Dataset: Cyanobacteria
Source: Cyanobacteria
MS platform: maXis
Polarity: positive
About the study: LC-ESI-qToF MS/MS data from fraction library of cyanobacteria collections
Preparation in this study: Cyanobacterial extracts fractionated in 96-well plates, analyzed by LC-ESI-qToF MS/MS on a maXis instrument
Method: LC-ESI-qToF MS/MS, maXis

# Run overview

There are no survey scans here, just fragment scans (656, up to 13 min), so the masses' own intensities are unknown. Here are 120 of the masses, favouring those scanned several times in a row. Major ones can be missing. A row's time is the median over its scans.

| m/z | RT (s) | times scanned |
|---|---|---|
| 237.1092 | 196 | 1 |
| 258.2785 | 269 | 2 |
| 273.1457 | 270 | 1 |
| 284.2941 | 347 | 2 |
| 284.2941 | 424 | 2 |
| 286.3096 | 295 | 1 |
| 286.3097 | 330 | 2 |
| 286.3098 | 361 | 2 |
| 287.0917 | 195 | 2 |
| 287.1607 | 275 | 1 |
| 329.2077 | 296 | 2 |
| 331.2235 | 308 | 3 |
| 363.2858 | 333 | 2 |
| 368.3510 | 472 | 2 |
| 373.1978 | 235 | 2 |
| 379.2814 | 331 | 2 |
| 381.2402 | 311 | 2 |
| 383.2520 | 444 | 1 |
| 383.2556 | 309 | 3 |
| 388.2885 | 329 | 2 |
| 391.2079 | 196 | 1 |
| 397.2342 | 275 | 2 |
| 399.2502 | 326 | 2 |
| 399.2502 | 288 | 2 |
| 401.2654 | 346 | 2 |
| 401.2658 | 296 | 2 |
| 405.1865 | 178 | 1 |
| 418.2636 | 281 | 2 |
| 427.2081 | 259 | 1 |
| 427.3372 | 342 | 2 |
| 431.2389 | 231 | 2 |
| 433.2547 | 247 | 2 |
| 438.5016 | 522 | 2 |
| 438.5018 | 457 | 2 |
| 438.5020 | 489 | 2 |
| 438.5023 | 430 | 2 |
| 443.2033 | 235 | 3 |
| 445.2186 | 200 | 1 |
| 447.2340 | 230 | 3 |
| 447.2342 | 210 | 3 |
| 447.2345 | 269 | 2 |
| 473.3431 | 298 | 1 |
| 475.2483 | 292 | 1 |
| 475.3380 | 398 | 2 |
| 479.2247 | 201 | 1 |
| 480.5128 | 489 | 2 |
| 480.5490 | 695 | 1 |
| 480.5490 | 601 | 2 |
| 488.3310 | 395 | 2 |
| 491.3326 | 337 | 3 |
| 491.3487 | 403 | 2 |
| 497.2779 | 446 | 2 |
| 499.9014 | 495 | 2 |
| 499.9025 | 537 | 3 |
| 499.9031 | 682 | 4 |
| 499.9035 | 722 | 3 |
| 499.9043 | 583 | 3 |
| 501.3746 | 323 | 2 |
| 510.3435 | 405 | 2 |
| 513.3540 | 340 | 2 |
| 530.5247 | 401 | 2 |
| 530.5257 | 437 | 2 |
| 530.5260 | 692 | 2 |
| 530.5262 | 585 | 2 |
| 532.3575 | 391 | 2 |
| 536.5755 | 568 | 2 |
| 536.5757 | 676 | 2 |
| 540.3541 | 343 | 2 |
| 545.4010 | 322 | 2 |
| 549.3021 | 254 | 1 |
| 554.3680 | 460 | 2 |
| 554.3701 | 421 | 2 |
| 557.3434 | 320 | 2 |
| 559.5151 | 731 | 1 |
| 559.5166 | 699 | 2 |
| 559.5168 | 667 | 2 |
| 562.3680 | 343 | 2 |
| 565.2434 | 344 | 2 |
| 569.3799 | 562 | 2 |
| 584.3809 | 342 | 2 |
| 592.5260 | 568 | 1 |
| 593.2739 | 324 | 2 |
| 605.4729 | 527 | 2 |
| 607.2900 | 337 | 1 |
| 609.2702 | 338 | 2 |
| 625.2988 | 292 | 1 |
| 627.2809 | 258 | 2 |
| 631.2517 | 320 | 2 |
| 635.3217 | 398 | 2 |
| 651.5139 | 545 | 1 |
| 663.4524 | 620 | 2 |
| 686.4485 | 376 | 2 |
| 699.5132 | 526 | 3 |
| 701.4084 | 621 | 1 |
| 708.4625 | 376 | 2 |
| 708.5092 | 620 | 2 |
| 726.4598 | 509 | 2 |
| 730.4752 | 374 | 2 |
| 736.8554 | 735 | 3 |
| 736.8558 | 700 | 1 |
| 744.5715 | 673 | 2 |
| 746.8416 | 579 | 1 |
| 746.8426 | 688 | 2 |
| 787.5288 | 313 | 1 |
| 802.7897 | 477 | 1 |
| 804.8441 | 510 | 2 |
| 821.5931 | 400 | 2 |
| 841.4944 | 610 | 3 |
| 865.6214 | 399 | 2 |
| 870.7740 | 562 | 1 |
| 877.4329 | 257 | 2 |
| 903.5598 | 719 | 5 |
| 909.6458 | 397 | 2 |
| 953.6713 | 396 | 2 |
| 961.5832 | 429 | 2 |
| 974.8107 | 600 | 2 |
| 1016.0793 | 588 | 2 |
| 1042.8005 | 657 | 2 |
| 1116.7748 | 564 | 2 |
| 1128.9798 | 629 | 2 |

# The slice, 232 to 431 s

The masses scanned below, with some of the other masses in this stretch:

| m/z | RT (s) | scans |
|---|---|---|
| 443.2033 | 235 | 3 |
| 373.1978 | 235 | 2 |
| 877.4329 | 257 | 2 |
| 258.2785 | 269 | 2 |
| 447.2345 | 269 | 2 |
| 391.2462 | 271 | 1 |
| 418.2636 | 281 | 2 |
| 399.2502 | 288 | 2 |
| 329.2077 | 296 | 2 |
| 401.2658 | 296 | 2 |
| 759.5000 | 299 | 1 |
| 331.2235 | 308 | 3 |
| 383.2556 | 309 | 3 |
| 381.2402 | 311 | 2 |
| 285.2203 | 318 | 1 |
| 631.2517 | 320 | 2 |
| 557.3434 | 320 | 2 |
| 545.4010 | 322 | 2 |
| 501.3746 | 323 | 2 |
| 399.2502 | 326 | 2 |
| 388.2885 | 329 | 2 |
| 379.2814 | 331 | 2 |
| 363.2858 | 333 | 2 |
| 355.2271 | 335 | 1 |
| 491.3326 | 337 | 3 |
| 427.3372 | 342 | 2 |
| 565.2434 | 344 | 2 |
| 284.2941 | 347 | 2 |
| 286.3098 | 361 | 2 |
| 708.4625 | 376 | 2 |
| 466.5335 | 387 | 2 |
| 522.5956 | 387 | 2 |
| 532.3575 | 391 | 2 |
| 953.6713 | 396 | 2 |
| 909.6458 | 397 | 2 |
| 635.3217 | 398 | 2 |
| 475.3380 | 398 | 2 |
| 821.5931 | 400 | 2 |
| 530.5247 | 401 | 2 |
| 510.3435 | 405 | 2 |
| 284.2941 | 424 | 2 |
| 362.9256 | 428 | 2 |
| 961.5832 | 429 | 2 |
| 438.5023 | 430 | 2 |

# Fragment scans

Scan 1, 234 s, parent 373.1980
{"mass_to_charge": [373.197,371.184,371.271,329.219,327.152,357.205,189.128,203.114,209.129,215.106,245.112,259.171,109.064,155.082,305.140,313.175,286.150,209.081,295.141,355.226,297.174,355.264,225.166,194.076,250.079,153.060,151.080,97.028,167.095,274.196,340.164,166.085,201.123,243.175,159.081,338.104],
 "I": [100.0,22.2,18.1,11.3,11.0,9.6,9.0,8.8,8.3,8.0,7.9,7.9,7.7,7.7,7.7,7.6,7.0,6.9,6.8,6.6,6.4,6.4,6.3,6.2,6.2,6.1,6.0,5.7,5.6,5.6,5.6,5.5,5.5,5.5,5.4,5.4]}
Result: Ion formula probably C20H30NaO5+.

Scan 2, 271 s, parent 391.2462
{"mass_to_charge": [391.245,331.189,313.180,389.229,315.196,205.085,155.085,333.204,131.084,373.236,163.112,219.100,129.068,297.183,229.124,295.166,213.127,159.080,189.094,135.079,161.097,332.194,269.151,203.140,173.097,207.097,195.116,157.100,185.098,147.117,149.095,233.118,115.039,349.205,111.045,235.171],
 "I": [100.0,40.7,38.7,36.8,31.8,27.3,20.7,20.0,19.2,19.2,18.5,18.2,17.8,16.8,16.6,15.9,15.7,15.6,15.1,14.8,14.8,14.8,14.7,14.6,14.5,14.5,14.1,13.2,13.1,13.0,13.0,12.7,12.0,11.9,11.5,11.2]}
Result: Ion formula probably C23H35O5+.
Peaks: 111.045 C6H7O2+; 115.039 C5H7O3+; 129.068 C10H9+; 131.084 C10H11+; 135.079 C9H11O+; 147.117 C11H15+; 149.095 C10H13O+; 155.085 C12H11+; 157.100 C12H13+; 159.080 C11H11O+; 161.097 C11H13O+; 163.112 C11H15O+; 173.097 C12H13O+; 185.098 C13H13O+; 195.116 C15H15+; 205.085 C12H13O3+; 213.127 C15H17O+; 219.100 C13H15O3+; 229.124 C15H17O2+; 233.118 C14H17O3+; 235.171 C15H23O2+; 295.166 C20H23O2+; 297.183 C20H25O2+; 313.180 C20H25O3+; 315.196 C20H27O3+ (loss of C3H8O2); 331.189 C20H27O4+ (loss of C3H8O); 333.204 C20H29O4+ (loss of C3H6O); 349.205 C20H29O5+ (loss of C3H6); 373.236 C23H33O4+ (loss of H2O); 391.245 precursor

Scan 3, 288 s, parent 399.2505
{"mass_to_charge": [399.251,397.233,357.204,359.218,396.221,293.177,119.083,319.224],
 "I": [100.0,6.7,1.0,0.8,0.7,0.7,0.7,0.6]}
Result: Ion formula probably C23H36NaO4+.

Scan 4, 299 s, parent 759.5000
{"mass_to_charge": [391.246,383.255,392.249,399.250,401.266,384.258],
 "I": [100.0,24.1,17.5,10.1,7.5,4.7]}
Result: Ion formula probably C42H72NaO10+.

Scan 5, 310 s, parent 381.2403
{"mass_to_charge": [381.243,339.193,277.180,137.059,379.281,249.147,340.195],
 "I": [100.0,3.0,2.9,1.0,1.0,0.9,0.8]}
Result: Ion formula probably C23H34NaO3+. This ion alone may not settle the call.
Peaks: 339.193 C20H28NaO3+ (loss of C3H6); 381.243 precursor

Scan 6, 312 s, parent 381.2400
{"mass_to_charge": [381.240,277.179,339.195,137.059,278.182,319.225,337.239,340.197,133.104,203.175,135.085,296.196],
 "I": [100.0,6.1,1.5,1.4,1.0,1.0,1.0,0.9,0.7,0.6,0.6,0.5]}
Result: Ion formula probably C23H34NaO3+. This ion alone may not settle the call.
Peaks: 339.195 C20H28NaO3+ (loss of C3H6); 381.240 precursor

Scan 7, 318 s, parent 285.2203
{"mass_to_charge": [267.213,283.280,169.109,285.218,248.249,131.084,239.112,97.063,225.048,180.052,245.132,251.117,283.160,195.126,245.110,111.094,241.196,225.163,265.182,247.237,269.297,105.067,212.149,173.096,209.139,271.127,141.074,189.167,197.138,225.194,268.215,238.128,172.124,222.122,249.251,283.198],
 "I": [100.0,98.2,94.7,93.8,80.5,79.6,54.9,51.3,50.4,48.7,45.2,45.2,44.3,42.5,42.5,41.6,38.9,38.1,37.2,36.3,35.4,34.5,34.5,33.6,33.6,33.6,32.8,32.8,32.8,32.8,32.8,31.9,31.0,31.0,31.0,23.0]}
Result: Ion formula probably C20H29O+. Some main peaks are unassigned, so the spectrum may be mixed.

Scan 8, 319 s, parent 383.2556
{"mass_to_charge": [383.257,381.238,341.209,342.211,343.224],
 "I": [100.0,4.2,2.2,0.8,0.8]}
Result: Ion formula probably C23H36NaO3+.

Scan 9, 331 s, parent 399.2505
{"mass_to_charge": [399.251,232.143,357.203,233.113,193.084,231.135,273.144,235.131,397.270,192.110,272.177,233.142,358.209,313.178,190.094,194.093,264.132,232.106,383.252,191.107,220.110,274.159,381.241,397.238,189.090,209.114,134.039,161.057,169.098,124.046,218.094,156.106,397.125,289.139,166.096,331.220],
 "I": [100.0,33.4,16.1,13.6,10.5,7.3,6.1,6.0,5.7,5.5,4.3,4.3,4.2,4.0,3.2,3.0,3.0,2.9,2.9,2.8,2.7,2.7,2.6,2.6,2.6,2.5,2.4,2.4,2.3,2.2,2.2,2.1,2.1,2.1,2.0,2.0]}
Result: Composition C18H40O7P+; not identified further. A better scan would help confirm this.

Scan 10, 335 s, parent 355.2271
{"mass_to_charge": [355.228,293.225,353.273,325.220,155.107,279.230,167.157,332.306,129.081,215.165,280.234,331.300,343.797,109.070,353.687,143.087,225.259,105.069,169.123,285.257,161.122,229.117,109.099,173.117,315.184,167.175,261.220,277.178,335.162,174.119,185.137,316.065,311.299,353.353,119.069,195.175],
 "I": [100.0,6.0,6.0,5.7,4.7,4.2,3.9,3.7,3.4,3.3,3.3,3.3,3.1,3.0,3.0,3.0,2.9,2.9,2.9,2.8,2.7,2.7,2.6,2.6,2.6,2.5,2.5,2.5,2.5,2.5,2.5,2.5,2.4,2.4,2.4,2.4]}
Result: Ion formula probably C23H31O3+.

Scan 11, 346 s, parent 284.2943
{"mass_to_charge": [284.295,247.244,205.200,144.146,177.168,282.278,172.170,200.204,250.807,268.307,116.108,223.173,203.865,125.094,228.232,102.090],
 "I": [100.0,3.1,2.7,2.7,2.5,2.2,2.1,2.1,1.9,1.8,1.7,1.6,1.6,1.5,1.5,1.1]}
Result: Composition C18H38NO+; not identified further. A better scan would help confirm this.

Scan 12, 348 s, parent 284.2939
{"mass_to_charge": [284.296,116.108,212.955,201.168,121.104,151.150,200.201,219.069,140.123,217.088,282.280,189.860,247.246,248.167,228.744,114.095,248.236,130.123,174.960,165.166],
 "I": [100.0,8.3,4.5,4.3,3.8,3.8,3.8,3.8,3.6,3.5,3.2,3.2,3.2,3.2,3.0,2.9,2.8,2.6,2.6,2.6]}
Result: Composition C18H38NO+; not identified further.

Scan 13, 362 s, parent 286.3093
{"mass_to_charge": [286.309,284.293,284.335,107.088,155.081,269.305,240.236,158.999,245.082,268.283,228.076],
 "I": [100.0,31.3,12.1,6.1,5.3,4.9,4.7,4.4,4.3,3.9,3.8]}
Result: Composition C18H40NO+; not identified further. A better scan would help confirm this.

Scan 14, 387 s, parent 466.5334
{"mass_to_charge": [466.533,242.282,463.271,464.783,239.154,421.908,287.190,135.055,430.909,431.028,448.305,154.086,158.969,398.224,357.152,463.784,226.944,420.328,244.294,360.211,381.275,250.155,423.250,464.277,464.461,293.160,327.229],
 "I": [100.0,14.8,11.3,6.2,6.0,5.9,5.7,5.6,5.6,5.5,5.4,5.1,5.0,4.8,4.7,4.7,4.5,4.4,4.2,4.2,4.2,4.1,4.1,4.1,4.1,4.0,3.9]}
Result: Ion formula probably C32H68N+.

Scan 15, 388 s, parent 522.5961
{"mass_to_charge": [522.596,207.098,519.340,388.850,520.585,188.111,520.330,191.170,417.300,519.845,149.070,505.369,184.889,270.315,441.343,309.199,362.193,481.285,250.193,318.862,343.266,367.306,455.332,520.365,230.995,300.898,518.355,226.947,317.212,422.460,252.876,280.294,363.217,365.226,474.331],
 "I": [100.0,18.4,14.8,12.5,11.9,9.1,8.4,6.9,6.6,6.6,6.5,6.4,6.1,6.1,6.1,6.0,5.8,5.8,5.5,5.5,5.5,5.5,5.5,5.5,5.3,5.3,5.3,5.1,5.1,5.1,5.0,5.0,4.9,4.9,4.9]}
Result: Ion formula probably C36H76N+.

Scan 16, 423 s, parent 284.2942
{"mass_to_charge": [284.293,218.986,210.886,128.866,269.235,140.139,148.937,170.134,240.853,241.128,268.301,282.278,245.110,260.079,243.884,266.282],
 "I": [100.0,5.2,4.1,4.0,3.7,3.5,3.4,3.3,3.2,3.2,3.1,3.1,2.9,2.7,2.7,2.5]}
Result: Ion formula probably C18H38NO+.

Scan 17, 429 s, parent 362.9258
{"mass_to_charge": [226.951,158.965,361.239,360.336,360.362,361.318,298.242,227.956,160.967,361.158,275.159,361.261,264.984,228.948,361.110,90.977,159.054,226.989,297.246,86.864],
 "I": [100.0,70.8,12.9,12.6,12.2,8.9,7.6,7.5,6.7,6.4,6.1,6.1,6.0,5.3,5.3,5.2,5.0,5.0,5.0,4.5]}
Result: Likely salt cluster ion.

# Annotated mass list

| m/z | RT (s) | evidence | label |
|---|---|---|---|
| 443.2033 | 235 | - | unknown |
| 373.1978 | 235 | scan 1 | tentatively C20H30NaO5+ |
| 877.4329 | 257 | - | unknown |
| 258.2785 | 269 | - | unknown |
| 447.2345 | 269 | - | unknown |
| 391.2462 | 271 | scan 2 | tentatively C23H35O5+ |
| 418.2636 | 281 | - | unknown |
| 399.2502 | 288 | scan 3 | tentatively C23H36NaO4+ |
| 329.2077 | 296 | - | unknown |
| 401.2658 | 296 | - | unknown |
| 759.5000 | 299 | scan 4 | tentatively C42H72NaO10+ |
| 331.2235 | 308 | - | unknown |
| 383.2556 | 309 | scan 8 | tentatively C23H36NaO3+ |
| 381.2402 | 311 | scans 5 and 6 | tentatively C23H34NaO3+ |
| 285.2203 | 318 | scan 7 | tentatively C20H29O+ (the spectrum may be mixed) |
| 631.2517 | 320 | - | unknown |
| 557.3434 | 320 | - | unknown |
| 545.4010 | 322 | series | probably a PEG-type polymer or detergent, one of a series 44.026 Da apart in neutral mass |
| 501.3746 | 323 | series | probably a PEG-type polymer or detergent, one of a series 44.026 Da apart in neutral mass |
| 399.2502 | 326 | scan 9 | probably C18H40O7P+ |
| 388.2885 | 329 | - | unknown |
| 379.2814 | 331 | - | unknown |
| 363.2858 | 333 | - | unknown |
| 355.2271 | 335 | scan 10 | tentatively C23H31O3+ |
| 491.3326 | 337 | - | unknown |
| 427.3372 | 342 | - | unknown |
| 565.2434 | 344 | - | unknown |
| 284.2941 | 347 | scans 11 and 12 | probably C18H38NO+ |
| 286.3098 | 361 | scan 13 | probably C18H40NO+ |
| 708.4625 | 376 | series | probably a PEG-type polymer or detergent, one of a series 44.026 Da apart in neutral mass |
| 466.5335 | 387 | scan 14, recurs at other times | tentatively C32H68N+ (perhaps background, or a peak's tail) |
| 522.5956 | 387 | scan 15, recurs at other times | tentatively C36H76N+ (perhaps background, or a peak's tail) |
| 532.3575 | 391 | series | probably a PEG-type polymer or detergent, one of a series 44.026 Da apart in neutral mass |
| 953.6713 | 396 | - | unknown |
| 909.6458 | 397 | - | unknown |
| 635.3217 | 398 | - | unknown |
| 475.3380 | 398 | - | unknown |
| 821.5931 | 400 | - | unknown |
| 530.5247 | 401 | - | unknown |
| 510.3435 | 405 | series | probably a PEG-type polymer or detergent, one of a series 44.026 Da apart in neutral mass |
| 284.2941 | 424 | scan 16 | tentatively C18H38NO+ |
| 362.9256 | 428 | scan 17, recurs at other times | probably a salt cluster ion (perhaps background, or a peak's tail) |
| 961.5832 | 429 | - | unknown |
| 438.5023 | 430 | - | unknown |